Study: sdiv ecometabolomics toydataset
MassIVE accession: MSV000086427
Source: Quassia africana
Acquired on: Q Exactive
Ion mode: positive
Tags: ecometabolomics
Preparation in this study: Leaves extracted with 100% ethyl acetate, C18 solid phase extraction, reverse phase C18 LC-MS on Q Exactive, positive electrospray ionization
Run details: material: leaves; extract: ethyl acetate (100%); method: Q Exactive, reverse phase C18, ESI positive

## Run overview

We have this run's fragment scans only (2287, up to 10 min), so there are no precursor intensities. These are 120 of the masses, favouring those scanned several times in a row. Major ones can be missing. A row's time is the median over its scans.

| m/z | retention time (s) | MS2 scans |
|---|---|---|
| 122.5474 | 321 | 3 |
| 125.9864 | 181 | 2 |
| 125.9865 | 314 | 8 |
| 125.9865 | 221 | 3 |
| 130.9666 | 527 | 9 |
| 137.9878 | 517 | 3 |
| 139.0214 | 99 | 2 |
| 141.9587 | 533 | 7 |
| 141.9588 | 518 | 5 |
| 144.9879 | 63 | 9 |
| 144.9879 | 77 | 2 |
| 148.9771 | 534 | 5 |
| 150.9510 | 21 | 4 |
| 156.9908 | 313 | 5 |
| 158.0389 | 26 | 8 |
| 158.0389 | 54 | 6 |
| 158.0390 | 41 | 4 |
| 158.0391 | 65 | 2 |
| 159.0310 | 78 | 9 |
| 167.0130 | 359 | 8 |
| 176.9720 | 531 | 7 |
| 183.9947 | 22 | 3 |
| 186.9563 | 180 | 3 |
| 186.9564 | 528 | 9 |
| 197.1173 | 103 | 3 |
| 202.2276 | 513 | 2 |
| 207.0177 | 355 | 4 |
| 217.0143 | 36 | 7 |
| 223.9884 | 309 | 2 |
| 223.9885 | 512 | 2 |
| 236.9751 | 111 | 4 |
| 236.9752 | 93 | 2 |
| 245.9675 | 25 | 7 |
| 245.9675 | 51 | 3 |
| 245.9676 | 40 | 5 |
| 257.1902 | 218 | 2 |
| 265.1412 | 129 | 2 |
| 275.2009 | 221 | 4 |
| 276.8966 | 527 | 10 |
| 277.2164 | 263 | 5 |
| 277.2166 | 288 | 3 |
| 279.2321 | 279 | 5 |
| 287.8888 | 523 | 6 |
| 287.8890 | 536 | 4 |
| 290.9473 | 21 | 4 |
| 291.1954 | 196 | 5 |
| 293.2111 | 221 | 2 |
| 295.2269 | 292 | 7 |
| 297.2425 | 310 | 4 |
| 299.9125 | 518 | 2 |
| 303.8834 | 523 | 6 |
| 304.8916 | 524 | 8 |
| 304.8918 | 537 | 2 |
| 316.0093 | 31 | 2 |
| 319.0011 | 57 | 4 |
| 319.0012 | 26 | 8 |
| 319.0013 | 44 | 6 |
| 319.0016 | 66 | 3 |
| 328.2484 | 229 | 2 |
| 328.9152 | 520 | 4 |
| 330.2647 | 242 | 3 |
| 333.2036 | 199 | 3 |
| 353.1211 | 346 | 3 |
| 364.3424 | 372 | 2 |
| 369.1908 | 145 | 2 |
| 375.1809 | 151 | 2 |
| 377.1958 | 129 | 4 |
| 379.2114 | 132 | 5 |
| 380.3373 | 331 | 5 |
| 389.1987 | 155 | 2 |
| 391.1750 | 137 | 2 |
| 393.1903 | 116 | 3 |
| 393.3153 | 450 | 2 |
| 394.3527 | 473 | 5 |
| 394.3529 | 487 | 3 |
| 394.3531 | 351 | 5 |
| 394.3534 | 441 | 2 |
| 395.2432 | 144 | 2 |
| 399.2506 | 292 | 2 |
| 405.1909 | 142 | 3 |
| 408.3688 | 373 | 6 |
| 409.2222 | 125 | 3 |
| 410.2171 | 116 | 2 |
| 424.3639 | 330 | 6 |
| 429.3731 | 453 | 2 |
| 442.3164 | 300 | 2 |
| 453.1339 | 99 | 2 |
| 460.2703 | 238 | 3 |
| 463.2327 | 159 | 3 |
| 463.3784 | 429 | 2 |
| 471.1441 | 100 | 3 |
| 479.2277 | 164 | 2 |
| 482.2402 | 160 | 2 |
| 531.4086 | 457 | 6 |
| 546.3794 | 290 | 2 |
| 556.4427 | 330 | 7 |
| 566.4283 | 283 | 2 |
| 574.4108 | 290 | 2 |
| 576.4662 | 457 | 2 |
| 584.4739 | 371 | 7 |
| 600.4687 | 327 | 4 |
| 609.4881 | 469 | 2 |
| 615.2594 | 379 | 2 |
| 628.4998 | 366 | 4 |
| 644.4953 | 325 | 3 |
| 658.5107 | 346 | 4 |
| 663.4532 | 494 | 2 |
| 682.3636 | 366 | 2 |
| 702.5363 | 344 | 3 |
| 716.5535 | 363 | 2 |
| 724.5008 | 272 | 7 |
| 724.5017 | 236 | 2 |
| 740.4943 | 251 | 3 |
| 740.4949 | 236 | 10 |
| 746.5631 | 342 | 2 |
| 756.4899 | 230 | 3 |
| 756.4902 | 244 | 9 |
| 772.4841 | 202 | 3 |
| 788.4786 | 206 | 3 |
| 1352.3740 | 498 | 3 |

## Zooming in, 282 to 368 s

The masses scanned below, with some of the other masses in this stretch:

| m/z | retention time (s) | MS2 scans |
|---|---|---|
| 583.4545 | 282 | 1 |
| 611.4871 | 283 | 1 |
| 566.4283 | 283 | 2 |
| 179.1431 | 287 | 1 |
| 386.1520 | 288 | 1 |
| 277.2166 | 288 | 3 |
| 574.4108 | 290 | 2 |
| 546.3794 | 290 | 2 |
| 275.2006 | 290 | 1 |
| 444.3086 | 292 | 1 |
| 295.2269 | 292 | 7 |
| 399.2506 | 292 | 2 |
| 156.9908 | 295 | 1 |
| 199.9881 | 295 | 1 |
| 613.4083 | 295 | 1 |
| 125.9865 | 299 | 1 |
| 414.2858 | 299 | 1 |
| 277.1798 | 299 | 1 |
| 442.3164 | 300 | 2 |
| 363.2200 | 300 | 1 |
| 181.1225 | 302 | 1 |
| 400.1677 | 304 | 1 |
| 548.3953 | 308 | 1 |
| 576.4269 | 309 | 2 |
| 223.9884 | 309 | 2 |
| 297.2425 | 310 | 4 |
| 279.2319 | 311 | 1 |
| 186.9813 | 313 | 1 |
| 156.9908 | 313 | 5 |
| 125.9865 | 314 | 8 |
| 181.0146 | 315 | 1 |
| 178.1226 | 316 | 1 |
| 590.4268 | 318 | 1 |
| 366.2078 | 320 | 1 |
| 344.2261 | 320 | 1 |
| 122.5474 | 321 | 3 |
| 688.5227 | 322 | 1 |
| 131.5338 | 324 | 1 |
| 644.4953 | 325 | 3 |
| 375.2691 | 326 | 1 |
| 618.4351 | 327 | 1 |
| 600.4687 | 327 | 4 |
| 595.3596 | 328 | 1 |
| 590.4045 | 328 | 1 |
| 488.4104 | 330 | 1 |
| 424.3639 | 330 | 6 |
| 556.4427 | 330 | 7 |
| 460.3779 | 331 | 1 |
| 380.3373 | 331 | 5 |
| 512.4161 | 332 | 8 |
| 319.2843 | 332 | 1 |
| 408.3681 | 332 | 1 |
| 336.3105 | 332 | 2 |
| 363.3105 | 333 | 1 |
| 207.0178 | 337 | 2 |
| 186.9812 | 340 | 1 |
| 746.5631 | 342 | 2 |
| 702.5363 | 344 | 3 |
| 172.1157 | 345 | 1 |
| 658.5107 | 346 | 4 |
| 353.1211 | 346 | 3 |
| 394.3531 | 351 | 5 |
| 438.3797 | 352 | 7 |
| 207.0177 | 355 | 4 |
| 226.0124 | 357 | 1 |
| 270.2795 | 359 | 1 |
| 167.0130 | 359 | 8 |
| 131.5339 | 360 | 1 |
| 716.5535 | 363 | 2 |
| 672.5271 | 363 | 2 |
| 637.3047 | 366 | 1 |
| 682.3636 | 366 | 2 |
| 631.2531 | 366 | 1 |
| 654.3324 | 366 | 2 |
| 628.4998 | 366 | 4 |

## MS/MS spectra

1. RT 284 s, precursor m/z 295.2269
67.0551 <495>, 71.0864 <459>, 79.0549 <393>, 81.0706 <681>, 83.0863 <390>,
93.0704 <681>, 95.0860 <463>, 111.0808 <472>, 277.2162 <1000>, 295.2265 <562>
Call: Ion formula C18H31O3+; adduct and structure open.
Fragment ions: 67.0551 = C5H7+ | 71.0864 = C5H11+ | 79.0549 = C6H7+ | 81.0706 = C6H9+ | 83.0863 = C6H11+ | 93.0704 = C7H9+ | 95.0860 = C7H11+ | 111.0808 = C7H11O+ | 277.2162 = C18H29O2+ (loss of H2O) | 295.2265 = C18H31O3+ precursor

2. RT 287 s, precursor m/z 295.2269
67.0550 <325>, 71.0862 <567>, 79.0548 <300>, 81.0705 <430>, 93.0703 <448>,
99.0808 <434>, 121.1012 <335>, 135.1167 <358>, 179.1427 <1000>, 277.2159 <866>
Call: Ion formula C18H31O3+; adduct and structure open. Likely class: Fatty Acyls.
Fragment ions: 67.0550 = C5H7+ | 71.0862 = C5H11+ | 79.0548 = C6H7+ | 81.0705 = C6H9+ | 93.0703 = C7H9+ | 99.0808 = C6H11O+ | 121.1012 = C9H13+ | 135.1167 = C10H15+ | 179.1427 = C12H19O+

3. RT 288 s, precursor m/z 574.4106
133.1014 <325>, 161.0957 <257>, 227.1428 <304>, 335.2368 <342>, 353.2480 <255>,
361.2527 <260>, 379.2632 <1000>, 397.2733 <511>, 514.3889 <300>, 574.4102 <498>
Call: Ion formula probably C34H56NO6+. Another ion of the same compound would help confirm this.
Fragment ions: 133.1014 = C10H13+ | 161.0957 = C11H13O+ | 353.2480 = C24H33O2+ | 514.3889 = C32H52NO4+ (loss of C2H4O2) | 574.4102 = C34H56NO6+ precursor

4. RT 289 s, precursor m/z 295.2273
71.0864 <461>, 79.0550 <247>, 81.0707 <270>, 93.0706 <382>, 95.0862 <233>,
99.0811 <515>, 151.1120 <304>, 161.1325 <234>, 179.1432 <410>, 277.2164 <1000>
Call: Ion formula C18H31O3+; adduct and structure open.
Fragment ions: 71.0864 = C5H11+ | 79.0550 = C6H7+ | 81.0707 = C6H9+ | 93.0706 = C7H9+ | 95.0862 = C7H11+ | 99.0811 = C6H11O+ | 151.1120 = C10H15O+ | 161.1325 = C12H17+ | 179.1432 = C12H19O+ | 277.2164 = C18H29O2+ (loss of H2O)

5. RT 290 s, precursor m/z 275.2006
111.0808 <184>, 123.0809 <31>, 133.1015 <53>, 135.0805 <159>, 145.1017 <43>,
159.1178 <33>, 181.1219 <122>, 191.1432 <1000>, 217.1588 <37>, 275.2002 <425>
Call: C18H27O2+; most likely C18H26O2 as [M+H]+. No structure assigned.
Chance of each structure for C18H26O2 [M+H]+: CC(=O)C=CC=C(C)C=CC12OC1(C)CCCC2(C)C (25%) | CC(=O)CCC=C(C)C=CC1C(C)=CC(=O)CC1(C)C (3%) | CC(=O)C=CCC(C)C=CC1=C(C)C(=O)CCC1(C)C (in silico) (3%) | something else (69%)
Fragment ions: 111.0808 = C7H11O+ | 133.1015 = C10H13+ | 135.0805 = C9H11O+ | 145.1017 = C11H13+ | 191.1432 = C13H19O+ (loss of C5H8O) | 275.2002 = C18H27O2+ precursor

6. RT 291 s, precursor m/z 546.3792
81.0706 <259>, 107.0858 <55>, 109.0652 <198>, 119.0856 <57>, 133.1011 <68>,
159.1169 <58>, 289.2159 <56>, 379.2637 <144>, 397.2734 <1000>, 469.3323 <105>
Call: C32H52NO6+; most likely C32H48O6 as [M+NH4]+. No structure assigned.

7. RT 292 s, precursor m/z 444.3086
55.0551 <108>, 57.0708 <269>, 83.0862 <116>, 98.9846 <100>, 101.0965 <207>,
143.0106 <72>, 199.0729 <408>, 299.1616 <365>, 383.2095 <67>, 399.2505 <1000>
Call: C20H47NO7P+; most likely C20H43O7P as [M+NH4]+. No structure assigned. Likely class: Organic phosphoric acids and derivatives.
Fragment ions: 55.0551 = C4H7+ | 57.0708 = C4H9+ | 83.0862 = C6H11+ | 98.9846 = H4O4P+ | 101.0965 = C6H13O+ | 143.0106 = C2H8O5P+ | 199.0729 = C6H16O5P+ | 399.2505 = C18H40O7P+ (loss of C2H7N)

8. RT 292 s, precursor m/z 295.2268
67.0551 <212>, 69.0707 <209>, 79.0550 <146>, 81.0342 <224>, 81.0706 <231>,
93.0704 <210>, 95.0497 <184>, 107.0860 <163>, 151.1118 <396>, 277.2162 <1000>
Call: Ion formula C18H31O3+; adduct and structure open.
Fragment ions: 67.0551 = C5H7+ | 69.0707 = C5H9+ | 79.0550 = C6H7+ | 81.0342 = C5H5O+ | 81.0706 = C6H9+ | 93.0704 = C7H9+ | 95.0497 = C6H7O+ | 107.0860 = C8H11+ | 151.1118 = C10H15O+ | 277.2162 = C18H29O2+ (loss of H2O)

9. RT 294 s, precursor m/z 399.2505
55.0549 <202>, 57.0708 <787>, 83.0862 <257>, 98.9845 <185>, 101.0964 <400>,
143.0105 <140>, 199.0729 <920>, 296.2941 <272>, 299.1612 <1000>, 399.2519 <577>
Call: Level 2: Tri(butoxyethyl)phosphate | C18H39O7P | [M+H]+ | CCCCOCCOP(=O)(OCCOCCCC)OCCOCCCC. Compound class: Organic phosphoric acids and derivatives.
Fragment ions: 55.0549 = C4H7+ | 57.0708 = C4H9+ | 83.0862 = C6H11+ | 98.9845 = H4O4P+ | 101.0964 = C6H13O+ | 143.0105 = C2H8O5P+ | 199.0729 = C6H16O5P+ | 399.2519 = C18H40O7P+ precursor

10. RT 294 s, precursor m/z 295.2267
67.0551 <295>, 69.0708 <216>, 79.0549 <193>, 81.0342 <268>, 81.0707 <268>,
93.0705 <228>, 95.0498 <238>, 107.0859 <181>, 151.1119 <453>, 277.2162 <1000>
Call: Ion formula C18H31O3+; adduct and structure open. Likely class: Fatty Acyls.
Fragment ions: 67.0551 = C5H7+ | 69.0708 = C5H9+ | 79.0549 = C6H7+ | 81.0342 = C5H5O+ | 81.0707 = C6H9+ | 93.0705 = C7H9+ | 95.0498 = C6H7O+ | 107.0859 = C8H11+ | 151.1119 = C10H15O+ | 277.2162 = C18H29O2+ (loss of H2O)

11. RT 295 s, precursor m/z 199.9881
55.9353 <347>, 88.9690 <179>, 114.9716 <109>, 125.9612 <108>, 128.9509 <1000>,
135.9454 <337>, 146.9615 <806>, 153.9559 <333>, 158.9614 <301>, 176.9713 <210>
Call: Likely inorganic or metal-containing ion.

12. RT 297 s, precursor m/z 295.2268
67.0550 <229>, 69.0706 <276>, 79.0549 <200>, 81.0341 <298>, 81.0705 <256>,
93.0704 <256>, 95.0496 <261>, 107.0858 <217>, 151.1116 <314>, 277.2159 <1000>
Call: Ion formula C18H31O3+; adduct and structure open. Likely class: Fatty Acyls.
Fragment ions: 67.0550 = C5H7+ | 69.0706 = C5H9+ | 79.0549 = C6H7+ | 81.0341 = C5H5O+ | 81.0705 = C6H9+ | 93.0704 = C7H9+ | 95.0496 = C6H7O+ | 107.0858 = C8H11+ | 151.1116 = C10H15O+

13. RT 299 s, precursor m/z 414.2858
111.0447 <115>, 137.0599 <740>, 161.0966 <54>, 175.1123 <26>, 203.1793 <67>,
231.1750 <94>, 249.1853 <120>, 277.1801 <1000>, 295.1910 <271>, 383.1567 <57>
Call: Ion formula probably C22H40NO6+. A better scan would help confirm this.
Fragment ions: 111.0447 = C6H7O2+ | 137.0599 = C8H9O2+ | 161.0966 = C11H13O+ | 203.1793 = C15H23+ | 249.1853 = C16H25O2+ | 295.1910 = C17H27O4+

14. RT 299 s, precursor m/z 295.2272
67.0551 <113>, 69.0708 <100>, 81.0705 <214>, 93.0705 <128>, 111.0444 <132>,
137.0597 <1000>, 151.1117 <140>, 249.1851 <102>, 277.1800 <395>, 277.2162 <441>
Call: Ion formula C18H31O3+; adduct and structure open.
Fragment ions: 67.0551 = C5H7+ | 69.0708 = C5H9+ | 81.0705 = C6H9+ | 93.0705 = C7H9+ | 111.0444 = C6H7O2+ | 137.0597 = C8H9O2+ | 151.1117 = C10H15O+ | 249.1851 = C16H25O2+ (loss of C2H6O) | 277.2162 = C18H29O2+ (loss of H2O)

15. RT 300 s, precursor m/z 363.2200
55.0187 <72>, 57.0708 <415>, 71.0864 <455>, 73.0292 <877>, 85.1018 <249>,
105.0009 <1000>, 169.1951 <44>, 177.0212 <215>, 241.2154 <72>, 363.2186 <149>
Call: Ion formula probably C18H35O5S+.
Chance of each structure for C18H34O5S [M+H]+: CCCCCCCCCCCCOC(=O)CCS(=O)CCC(=O)O (in silico) (17%) | something else (83%)
Fragment ions: 55.0187 = C3H3O+ | 57.0708 = C4H9+ | 71.0864 = C5H11+ | 73.0292 = C3H5O2+ | 85.1018 = C6H13+ | 105.0009 = C3H5O2S+ | 169.1951 = C12H25+ | 177.0212 = C6H9O4S+ | 363.2186 = C18H35O5S+ precursor

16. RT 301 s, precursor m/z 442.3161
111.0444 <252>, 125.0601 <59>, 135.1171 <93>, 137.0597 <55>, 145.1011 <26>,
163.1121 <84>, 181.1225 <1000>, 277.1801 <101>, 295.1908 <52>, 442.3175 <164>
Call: Ion formula probably C24H44NO6+.
Fragment ions: 111.0444 = C6H7O2+ | 125.0601 = C7H9O2+ | 135.1171 = C10H15+ | 137.0597 = C8H9O2+ | 163.1121 = C11H15O+ | 181.1225 = C11H17O2+ | 295.1908 = C17H27O4+ | 442.3175 = C24H44NO6+ precursor

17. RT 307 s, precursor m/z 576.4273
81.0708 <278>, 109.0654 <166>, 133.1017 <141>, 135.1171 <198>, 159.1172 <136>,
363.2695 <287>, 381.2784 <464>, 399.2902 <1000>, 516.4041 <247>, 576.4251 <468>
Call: Ion formula C34H58NO6+; adduct and structure open.
Fragment ions: 81.0708 = C6H9+ | 109.0654 = C7H9O+ | 133.1017 = C10H13+ | 135.1171 = C10H15+ | 159.1172 = C12H15+ | 399.2902 = C26H39O3+ | 576.4251 = C34H58NO6+ precursor

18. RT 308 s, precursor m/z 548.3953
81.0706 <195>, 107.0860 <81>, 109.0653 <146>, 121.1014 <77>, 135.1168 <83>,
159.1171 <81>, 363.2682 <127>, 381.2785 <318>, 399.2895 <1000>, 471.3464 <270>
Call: C32H54NO6+; most likely C32H50O6 as [M+NH4]+. No structure assigned.
Fragment ions: 81.0706 = C6H9+ | 107.0860 = C8H11+ | 109.0653 = C7H9O+ | 121.1014 = C9H13+ | 135.1168 = C10H15+ | 159.1171 = C12H15+ | 399.2895 = C26H39O3+

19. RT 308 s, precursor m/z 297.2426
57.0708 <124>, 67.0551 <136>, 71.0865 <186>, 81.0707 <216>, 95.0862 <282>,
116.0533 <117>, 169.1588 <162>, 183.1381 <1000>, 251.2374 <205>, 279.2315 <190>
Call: Ion formula C18H33O3+; adduct and structure open.
Fragment ions: 57.0708 = C4H9+ | 67.0551 = C5H7+ | 71.0865 = C5H11+ | 81.0707 = C6H9+ | 95.0862 = C7H11+ | 169.1588 = C11H21O+ | 183.1381 = C11H19O2+ | 251.2374 = C17H31O+ (loss of CH2O2)

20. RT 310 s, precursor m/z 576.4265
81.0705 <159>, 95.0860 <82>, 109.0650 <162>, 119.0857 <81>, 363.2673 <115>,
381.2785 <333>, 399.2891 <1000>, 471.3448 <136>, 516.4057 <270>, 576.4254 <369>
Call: Ion formula C34H58NO6+; adduct and structure open.

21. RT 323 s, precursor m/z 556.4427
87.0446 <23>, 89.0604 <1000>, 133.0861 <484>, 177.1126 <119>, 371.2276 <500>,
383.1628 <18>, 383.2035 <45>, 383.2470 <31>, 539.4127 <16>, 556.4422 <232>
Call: C28H62NO9+; most likely C28H58O9 as [M+NH4]+. No structure assigned. Likely class: Organooxygen compounds.
Chance of each structure for C28H58O9 [M+NH4]+: Octaethylene glycol monododecyl ether, CCCCCCCCCCCCOCCOCCOCCOCCOCCOCCOCCOCCO (54%) | something else (46%)
Fragment ions: 89.0604 = C4H9O2+ | 133.0861 = C6H13O3+ | 177.1126 = C8H17O4+ | 371.2276 = C16H35O9+ | 556.4422 = C28H62NO9+ precursor

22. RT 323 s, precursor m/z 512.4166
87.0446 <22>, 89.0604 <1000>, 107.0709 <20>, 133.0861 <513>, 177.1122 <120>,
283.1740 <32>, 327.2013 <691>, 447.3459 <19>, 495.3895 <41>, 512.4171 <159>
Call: C26H58NO8+; most likely C26H54O8 as [M+NH4]+. No structure assigned. Likely class: Organooxygen compounds.
Fragment ions: 89.0604 = C4H9O2+ | 133.0861 = C6H13O3+ | 177.1122 = C8H17O4+ | 327.2013 = C14H31O8+ | 495.3895 = C26H55O8+ (loss of NH3) | 512.4171 = C26H58NO8+ precursor

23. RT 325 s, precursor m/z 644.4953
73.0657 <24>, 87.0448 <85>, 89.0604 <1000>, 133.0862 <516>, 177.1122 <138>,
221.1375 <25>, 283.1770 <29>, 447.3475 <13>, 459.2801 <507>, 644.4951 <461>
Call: C32H70NO11+; most likely C32H66O11 as [M+NH4]+. No structure assigned. Likely class: Organooxygen compounds.
Chance of each structure for C32H66O11 [M+NH4]+: CCCCCCCCCCCCOCCOCCOCCOCCOCCOCCOCCOCCOCCOCCO (37%) | CC(C)CC(C)CC(CC(C)C)OCCOCCOCCOCCOCCOCCOCCOCCOCCOCCO (6%) | CCCCCCCCCCC(C)OCCOCCOCCOCCOCCOCCOCCOCCOCCOCCO (in silico) (4%) | something else (53%)
Fragment ions: 87.0448 = C4H7O2+ | 89.0604 = C4H9O2+ | 133.0862 = C6H13O3+ | 177.1122 = C8H17O4+ | 459.2801 = C20H43O11+ | 644.4951 = C32H70NO11+ precursor

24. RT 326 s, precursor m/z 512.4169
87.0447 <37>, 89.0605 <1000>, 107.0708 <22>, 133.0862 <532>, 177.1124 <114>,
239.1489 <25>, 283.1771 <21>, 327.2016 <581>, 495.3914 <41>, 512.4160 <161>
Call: C26H58NO8+; most likely C26H54O8 as [M+NH4]+. No structure assigned.
Fragment ions: 89.0605 = C4H9O2+ | 133.0862 = C6H13O3+ | 177.1124 = C8H17O4+ | 327.2016 = C14H31O8+ | 495.3914 = C26H55O8+ (loss of NH3) | 512.4160 = C26H58NO8+ precursor

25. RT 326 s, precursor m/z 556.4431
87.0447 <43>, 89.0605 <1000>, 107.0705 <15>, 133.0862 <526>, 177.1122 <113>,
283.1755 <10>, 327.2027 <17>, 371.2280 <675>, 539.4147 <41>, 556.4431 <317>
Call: C28H62NO9+; most likely C28H58O9 as [M+NH4]+. No structure assigned. Likely class: Organooxygen compounds.
Chance of each structure for C28H58O9 [M+NH4]+: Octaethylene glycol monododecyl ether, CCCCCCCCCCCCOCCOCCOCCOCCOCCOCCOCCOCCO (55%) | something else (45%)
Fragment ions: 87.0447 = C4H7O2+ | 89.0605 = C4H9O2+ | 133.0862 = C6H13O3+ | 177.1122 = C8H17O4+ | 371.2280 = C16H35O9+ | 556.4431 = C28H62NO9+ precursor

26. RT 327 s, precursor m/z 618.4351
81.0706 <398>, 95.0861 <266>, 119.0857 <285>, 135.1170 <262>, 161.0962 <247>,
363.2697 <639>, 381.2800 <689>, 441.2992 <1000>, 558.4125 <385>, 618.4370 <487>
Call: No confident match or formula.

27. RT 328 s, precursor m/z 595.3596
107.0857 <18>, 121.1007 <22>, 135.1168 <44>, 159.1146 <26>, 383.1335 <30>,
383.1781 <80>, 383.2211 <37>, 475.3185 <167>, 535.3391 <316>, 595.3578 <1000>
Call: Losses from the precursor: C2H4O2 to 535.3391.

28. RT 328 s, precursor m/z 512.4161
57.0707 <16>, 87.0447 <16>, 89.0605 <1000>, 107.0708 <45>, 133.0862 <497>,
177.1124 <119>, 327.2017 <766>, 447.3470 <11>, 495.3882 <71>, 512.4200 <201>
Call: C26H58NO8+; most likely C26H54O8 as [M+NH4]+. No structure assigned. Likely class: Organooxygen compounds.
Fragment ions: 89.0605 = C4H9O2+ | 107.0708 = C4H11O3+ | 133.0862 = C6H13O3+ | 177.1124 = C8H17O4+ | 327.2017 = C14H31O8+ | 512.4200 = C26H58NO8+ precursor

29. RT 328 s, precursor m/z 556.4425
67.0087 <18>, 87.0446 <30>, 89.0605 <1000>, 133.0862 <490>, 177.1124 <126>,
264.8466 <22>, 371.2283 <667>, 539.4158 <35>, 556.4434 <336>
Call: C28H62NO9+; most likely C28H58O9 as [M+NH4]+. No structure assigned.
Chance of each structure for C28H58O9 [M+NH4]+: Octaethylene glycol monododecyl ether, CCCCCCCCCCCCOCCOCCOCCOCCOCCOCCOCCOCCO (55%) | something else (45%)
Fragment ions: 89.0605 = C4H9O2+ | 133.0862 = C6H13O3+ | 177.1124 = C8H17O4+ | 371.2283 = C16H35O9+ | 556.4434 = C28H62NO9+ precursor

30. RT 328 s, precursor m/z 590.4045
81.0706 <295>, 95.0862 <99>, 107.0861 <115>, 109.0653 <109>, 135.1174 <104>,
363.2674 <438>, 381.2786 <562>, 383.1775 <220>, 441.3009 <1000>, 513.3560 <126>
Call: Unknown.

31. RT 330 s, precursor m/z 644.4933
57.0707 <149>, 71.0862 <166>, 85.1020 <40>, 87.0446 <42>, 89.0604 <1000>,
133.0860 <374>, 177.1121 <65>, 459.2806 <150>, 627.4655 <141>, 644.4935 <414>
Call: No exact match. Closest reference: Polidocanol, CCCCCCCCCCCCOCCOCCOCCOCCOCCOCCOCCOCCOCCO ([M+NH4]+ 600.4681), shifted by +44.0262 (+C2H4O). (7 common, 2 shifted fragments) That gives C32H66O11 ([M+NH4]+). Treat the relationship as a lead only.
Fragment ions: 57.0707 = C4H9+ | 71.0862 = C5H11+ | 85.1020 = C6H13+ | 87.0446 = C4H7O2+ | 89.0604 = C4H9O2+ | 133.0860 = C6H13O3+ | 177.1121 = C8H17O4+ | 459.2806 = C20H43O11+ | 644.4935 = C32H70NO11+ precursor

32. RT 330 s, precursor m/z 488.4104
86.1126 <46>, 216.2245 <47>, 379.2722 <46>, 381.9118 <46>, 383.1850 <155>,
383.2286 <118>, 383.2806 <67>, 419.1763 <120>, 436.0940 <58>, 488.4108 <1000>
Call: Ion formula C31H54NO3+; adduct and structure open. A better scan would help confirm this.

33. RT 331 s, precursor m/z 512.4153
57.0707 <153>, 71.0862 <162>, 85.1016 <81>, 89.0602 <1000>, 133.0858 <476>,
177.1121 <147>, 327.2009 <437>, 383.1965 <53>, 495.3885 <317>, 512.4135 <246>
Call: C26H58NO8+; most likely C26H54O8 as [M+NH4]+. No structure assigned. Likely class: Organooxygen compounds.
Fragment ions: 57.0707 = C4H9+ | 71.0862 = C5H11+ | 85.1016 = C6H13+ | 89.0602 = C4H9O2+ | 133.0858 = C6H13O3+ | 177.1121 = C8H17O4+ | 512.4135 = C26H58NO8+ precursor

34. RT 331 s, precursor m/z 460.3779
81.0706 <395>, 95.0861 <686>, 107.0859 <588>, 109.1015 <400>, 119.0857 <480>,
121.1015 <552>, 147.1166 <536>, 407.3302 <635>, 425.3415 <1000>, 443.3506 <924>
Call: C29H50NO3+; most likely C29H46O3 as [M+NH4]+. No structure assigned.
Fragment ions: 81.0706 = C6H9+ | 95.0861 = C7H11+ | 107.0859 = C8H11+ | 109.1015 = C8H13+ | 119.0857 = C9H11+ | 121.1015 = C9H13+ | 147.1166 = C11H15+ | 425.3415 = C29H45O2+ (loss of H2O + NH3)

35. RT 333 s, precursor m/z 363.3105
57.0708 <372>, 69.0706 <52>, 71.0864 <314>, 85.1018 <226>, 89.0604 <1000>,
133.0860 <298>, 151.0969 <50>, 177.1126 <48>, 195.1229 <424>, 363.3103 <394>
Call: Level 2: 3,6,9,12-Tetraoxatetracosan-1-ol | C20H42O5 | [M+H]+ | CCCCCCCCCCCCOCCOCCOCCOCCO Chain isomers are possible.
Fragment ions: 57.0708 = C4H9+ | 69.0706 = C5H9+ | 71.0864 = C5H11+ | 85.1018 = C6H13+ | 151.0969 = C6H15O4+ | 195.1229 = C8H19O5+ | 363.3103 = C20H43O5+ precursor

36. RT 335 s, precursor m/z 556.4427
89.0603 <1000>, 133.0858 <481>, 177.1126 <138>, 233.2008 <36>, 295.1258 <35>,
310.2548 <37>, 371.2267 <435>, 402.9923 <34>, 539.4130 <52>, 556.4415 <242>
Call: C28H62NO9+; most likely C28H58O9 as [M+NH4]+. No structure assigned. Likely class: Organooxygen compounds.
Chance of each structure for C28H58O9 [M+NH4]+: Octaethylene glycol monododecyl ether, CCCCCCCCCCCCOCCOCCOCCOCCOCCOCCOCCOCCO (54%) | something else (46%)
Fragment ions: 89.0603 = C4H9O2+ | 133.0858 = C6H13O3+ | 177.1126 = C8H17O4+ | 556.4415 = C28H62NO9+ precursor

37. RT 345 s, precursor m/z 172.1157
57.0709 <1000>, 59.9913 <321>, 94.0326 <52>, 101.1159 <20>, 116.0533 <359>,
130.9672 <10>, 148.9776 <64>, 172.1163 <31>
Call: C9H18NS+; most likely C9H17NS as [M+H]+. No structure assigned. A better scan would help confirm this.
Chance of each structure for C9H17NS [M+H]+: 2-isothiocyanato-2,4,4-trimethylpentane, CC(C)(C)CC(C)(C)N=C=S (10%) | CC(C)CCCCCN=C=S (in silico) (5%) | 1-isothiocyanato-2,4,4-trimethylpentane, CC(CN=C=S)CC(C)(C)C (4%) | something else (81%)
Fragment ions: 57.0709 = C4H9+ | 59.9913 = CH2NS+ | 116.0533 = C5H10NS+ (loss of C4H8) | 172.1163 = C9H18NS+ precursor

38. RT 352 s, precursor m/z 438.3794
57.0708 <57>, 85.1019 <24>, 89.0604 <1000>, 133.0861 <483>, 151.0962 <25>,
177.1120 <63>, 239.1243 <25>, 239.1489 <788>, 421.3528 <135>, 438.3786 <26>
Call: C23H52NO6+; most likely C23H48O6 as [M+NH4]+. No structure assigned.
Chance of each structure for C23H48O6 [M+NH4]+: 2-[2-[2-[2-(2-tridecoxyethoxy)ethoxy]ethoxy]ethoxy]ethanol, CCCCCCCCCCCCCOCCOCCOCCOCCOCCO (22%) | CCCCCCCCCCCC(C)OCCOCCOCCOCCOCCO (in silico) (5%) | something else (73%)
Fragment ions: 57.0708 = C4H9+ | 239.1489 = C10H23O6+ | 421.3528 = C23H49O6+ (loss of NH3) | 438.3786 = C23H52NO6+ precursor

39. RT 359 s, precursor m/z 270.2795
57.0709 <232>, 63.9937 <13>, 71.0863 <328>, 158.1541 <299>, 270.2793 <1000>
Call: C17H36NO+; most likely C17H35NO as [M+H]+. No structure assigned.
Chance of each structure for C17H35NO [M+H]+: N,N-bis(2-ethylhexyl)formamide, CCCCC(CC)CN(C=O)CC(CC)CCCC (28%) | N,N-dioctylformamide, CCCCCCCCN(C=O)CCCCCCCC (6%) | N-octylnonanamide, CCCCCCCCNC(=O)CCCCCCCC (4%) | something else (62%)
Fragment ions: 57.0709 = C4H9+ | 71.0863 = C5H11+ | 158.1541 = C9H20NO+ | 270.2793 = C17H36NO+ precursor

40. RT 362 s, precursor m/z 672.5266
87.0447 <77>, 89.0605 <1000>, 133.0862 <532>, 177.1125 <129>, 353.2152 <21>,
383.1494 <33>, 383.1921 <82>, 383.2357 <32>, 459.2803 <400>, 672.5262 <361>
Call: C34H74NO11+; most likely C34H70O11 as [M+NH4]+. No structure assigned.
Chance of each structure for C34H70O11 [M+NH4]+: CCCCCCCCCCCCCCOCCOCCOCCOCCOCCOCCOCCOCCOCCOCCO (28%) | CCCCCCCCCCCCC(C)OCCOCCOCCOCCOCCOCCOCCOCCOCCOCCO (in silico) (5%) | something else (67%)
Fragment ions: 87.0447 = C4H7O2+ | 89.0605 = C4H9O2+ | 133.0862 = C6H13O3+ | 177.1125 = C8H17O4+ | 459.2803 = C20H43O11+ | 672.5262 = C34H74NO11+ precursor

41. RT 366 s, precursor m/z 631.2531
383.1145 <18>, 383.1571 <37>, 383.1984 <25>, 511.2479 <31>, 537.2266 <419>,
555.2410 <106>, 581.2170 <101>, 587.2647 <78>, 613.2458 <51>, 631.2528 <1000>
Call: Ion formula probably C35H36N4NaO6+. Another ion of the same compound would help confirm this.
Fragment ions: 383.1145 = C22H15N4O3+ | 383.1571 = C28H19N2+ | 555.2410 = C35H31N4O3+ | 587.2647 = C34H36N4NaO4+ (loss of CO2) | 613.2458 = C35H34N4NaO5+ (loss of H2O) | 631.2528 = C35H36N4NaO6+ precursor

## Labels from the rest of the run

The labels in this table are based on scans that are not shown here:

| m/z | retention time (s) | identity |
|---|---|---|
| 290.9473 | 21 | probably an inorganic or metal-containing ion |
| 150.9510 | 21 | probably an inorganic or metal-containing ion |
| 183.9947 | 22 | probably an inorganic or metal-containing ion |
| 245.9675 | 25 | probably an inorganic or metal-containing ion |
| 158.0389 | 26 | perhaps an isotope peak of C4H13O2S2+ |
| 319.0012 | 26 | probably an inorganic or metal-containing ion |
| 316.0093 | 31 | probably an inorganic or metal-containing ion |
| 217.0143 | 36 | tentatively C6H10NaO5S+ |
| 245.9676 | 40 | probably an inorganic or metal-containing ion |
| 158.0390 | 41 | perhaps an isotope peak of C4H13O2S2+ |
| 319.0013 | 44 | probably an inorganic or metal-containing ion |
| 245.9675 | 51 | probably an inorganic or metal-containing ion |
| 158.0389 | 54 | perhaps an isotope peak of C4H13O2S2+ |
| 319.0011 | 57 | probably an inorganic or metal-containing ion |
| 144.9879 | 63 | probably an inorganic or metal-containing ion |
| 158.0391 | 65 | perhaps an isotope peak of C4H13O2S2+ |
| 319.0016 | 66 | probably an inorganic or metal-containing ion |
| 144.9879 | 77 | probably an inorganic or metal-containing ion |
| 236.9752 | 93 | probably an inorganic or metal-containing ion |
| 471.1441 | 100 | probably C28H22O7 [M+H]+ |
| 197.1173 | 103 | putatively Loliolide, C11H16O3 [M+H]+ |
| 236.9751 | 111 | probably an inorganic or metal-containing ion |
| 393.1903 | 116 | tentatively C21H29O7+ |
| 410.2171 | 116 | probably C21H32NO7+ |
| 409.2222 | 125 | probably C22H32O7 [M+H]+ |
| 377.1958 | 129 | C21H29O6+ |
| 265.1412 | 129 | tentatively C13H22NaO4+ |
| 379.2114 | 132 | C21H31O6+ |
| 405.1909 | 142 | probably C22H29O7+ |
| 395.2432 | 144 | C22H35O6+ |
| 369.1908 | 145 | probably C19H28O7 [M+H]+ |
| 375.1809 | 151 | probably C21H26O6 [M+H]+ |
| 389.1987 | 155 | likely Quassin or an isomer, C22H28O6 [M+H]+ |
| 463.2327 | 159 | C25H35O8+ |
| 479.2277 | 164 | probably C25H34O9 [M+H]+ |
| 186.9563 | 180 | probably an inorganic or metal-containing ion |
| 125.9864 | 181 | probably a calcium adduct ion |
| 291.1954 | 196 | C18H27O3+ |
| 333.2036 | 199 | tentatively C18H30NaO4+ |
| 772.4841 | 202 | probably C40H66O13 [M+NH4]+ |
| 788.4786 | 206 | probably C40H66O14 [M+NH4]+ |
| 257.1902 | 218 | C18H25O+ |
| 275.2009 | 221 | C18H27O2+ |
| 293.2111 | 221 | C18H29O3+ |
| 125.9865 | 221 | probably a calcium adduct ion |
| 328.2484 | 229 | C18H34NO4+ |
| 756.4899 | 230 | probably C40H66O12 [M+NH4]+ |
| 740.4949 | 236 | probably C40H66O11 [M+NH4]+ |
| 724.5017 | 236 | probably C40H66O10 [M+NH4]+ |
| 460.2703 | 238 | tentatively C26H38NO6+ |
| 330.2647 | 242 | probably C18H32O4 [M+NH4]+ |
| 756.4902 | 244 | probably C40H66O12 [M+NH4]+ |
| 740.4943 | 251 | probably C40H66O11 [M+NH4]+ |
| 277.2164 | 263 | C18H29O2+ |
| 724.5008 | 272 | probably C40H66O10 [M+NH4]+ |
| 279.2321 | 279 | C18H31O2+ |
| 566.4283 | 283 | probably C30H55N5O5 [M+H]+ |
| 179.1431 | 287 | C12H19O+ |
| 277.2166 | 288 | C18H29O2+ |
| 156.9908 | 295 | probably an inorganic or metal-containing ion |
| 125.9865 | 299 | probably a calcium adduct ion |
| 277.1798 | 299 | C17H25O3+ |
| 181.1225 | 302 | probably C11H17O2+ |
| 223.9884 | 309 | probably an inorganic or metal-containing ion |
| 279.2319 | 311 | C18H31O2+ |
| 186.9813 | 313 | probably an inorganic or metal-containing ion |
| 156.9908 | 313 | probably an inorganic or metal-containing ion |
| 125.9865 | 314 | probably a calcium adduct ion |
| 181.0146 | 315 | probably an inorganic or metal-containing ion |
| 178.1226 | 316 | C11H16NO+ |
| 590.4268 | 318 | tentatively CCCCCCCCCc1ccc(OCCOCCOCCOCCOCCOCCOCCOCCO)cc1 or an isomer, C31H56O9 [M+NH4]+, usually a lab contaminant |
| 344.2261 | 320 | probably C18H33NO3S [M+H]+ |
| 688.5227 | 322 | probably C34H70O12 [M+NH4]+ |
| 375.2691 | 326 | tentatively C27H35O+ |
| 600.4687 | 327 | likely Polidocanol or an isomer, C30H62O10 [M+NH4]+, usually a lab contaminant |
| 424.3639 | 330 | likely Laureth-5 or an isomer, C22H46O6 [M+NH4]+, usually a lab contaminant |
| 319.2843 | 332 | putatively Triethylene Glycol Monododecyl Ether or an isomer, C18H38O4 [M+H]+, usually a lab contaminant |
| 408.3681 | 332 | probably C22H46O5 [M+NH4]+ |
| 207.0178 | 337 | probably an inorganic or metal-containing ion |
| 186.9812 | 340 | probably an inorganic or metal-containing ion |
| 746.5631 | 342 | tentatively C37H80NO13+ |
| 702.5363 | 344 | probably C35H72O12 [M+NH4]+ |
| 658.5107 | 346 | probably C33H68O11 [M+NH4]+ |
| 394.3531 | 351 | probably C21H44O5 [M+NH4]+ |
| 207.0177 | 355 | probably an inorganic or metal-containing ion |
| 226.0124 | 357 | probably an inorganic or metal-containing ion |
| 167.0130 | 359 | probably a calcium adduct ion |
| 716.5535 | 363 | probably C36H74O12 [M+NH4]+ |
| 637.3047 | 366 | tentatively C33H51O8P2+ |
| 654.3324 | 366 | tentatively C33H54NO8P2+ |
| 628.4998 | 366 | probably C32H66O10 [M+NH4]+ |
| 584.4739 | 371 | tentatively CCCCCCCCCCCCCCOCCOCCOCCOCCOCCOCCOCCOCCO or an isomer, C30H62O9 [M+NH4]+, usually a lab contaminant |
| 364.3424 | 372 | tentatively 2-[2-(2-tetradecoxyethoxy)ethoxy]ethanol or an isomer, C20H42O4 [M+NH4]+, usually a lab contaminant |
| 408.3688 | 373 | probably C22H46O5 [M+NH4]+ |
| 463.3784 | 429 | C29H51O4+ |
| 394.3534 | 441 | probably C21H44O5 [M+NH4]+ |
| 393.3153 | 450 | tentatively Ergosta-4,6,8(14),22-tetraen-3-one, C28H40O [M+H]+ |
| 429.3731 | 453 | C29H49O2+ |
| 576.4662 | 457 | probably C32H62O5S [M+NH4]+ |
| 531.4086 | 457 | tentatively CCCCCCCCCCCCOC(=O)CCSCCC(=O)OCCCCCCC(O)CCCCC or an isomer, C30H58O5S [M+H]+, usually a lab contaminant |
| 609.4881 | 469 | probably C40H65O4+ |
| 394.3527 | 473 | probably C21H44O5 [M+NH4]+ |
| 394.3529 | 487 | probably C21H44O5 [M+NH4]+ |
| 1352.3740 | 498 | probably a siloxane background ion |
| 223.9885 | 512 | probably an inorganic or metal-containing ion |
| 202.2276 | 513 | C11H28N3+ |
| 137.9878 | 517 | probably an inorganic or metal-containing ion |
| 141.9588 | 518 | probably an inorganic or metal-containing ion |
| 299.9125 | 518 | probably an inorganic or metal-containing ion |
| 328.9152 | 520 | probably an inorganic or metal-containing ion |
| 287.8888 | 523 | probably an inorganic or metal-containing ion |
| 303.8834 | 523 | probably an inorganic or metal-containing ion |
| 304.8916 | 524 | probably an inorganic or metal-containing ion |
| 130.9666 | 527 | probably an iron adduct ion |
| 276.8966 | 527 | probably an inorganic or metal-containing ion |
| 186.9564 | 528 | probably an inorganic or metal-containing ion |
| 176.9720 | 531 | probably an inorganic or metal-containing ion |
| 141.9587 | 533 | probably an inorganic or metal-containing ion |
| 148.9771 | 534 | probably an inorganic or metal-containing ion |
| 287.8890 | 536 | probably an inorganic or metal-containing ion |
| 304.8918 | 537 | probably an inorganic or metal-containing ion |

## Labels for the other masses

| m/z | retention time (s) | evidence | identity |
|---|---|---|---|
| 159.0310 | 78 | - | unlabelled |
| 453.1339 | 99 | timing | probably [M+H-H2O]+ of the molecule that gives 471.1441 (C28H22O7) |
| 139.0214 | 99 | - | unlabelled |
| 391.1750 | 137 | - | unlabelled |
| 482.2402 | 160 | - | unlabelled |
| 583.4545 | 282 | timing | probably [M+NH4]+ of the molecule that gives 566.4283 (C30H55N5O5) |
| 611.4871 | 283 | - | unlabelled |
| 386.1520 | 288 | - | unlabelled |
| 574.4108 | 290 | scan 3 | tentatively C34H56NO6+ |
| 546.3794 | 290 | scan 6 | probably C32H48O6 [M+NH4]+ |
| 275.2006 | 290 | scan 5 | probably C18H26O2 [M+H]+ |
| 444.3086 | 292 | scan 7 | probably C20H43O7P [M+NH4]+ |
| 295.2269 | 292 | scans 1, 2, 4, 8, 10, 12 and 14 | C18H31O3+ |
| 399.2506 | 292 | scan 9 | putatively Tri(butoxyethyl)phosphate, C18H39O7P [M+H]+, usually a lab contaminant |
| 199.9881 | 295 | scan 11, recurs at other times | probably an inorganic or metal-containing ion (perhaps background, or a peak's tail) |
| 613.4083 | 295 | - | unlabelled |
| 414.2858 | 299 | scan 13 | tentatively C22H40NO6+ |
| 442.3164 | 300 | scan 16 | tentatively C24H44NO6+ |
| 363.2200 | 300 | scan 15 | tentatively C18H35O5S+ |
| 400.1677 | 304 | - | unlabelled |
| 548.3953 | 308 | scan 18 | probably C32H50O6 [M+NH4]+ |
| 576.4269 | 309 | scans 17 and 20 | C34H58NO6+ |
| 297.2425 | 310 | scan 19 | C18H33O3+ |
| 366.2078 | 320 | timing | probably [M+Na]+ of the molecule that gives 344.2261 (C18H33NO3S) |
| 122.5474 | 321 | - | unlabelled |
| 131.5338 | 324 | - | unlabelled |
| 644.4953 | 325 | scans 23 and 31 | probably C32H66O11 [M+NH4]+ |
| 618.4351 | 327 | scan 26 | unlabelled |
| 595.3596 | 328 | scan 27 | unlabelled |
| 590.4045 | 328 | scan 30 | unlabelled |
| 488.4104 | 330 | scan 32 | probably C31H54NO3+ |
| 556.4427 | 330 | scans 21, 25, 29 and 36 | probably C28H58O9 [M+NH4]+ |
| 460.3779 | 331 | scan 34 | probably C29H46O3 [M+NH4]+ |
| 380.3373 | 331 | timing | probably [M+NH4]+ of the molecule that gives 363.3105 (putatively 3,6,9,12-Tetraoxatetracosan-1-ol or an isomer), usually a lab contaminant |
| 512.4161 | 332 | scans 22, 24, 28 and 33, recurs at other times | probably C26H54O8 [M+NH4]+ (perhaps background, or a peak's tail) |
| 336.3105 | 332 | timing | probably [M+NH4]+ of the molecule that gives 319.2843 (putatively Triethylene Glycol Monododecyl Ether or an isomer), usually a lab contaminant |
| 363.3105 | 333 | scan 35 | putatively 3,6,9,12-Tetraoxatetracosan-1-ol or an isomer, C20H42O5 [M+H]+, usually a lab contaminant |
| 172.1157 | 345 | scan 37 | probably C9H17NS [M+H]+ |
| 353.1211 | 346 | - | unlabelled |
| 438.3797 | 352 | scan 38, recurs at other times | probably C23H48O6 [M+NH4]+ (perhaps background, or a peak's tail) |
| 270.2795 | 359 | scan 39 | probably C17H35NO [M+H]+ |
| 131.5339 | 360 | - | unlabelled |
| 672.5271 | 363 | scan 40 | probably C34H70O11 [M+NH4]+ |
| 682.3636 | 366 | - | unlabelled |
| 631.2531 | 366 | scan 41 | tentatively C35H36N4NaO6+ |
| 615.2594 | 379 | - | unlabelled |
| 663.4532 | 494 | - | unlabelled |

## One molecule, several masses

- At 100 s, 2 masses probably come from one molecule, C28H22O7: 471.1441 [M+H]+ and 453.1339 [M+H-H2O]+.
- At 283 s, 2 masses probably come from one molecule, C30H55N5O5: 566.4283 [M+H]+ and 583.4545 [M+NH4]+.
- At 320 s, 2 masses probably come from one molecule, C18H33NO3S: 344.2261 [M+H]+ and 366.2078 [M+Na]+.
- At 332 s, 2 masses probably come from one molecule, putatively Triethylene Glycol Monododecyl Ether or an isomer (C18H38O4), usually a lab contaminant: 319.2843 [M+H]+ and 336.3105 [M+NH4]+.
- At 333 s, 2 masses probably come from one molecule, putatively 3,6,9,12-Tetraoxatetracosan-1-ol or an isomer (C20H42O5), usually a lab contaminant: 363.3105 [M+H]+ and 380.3373 [M+NH4]+.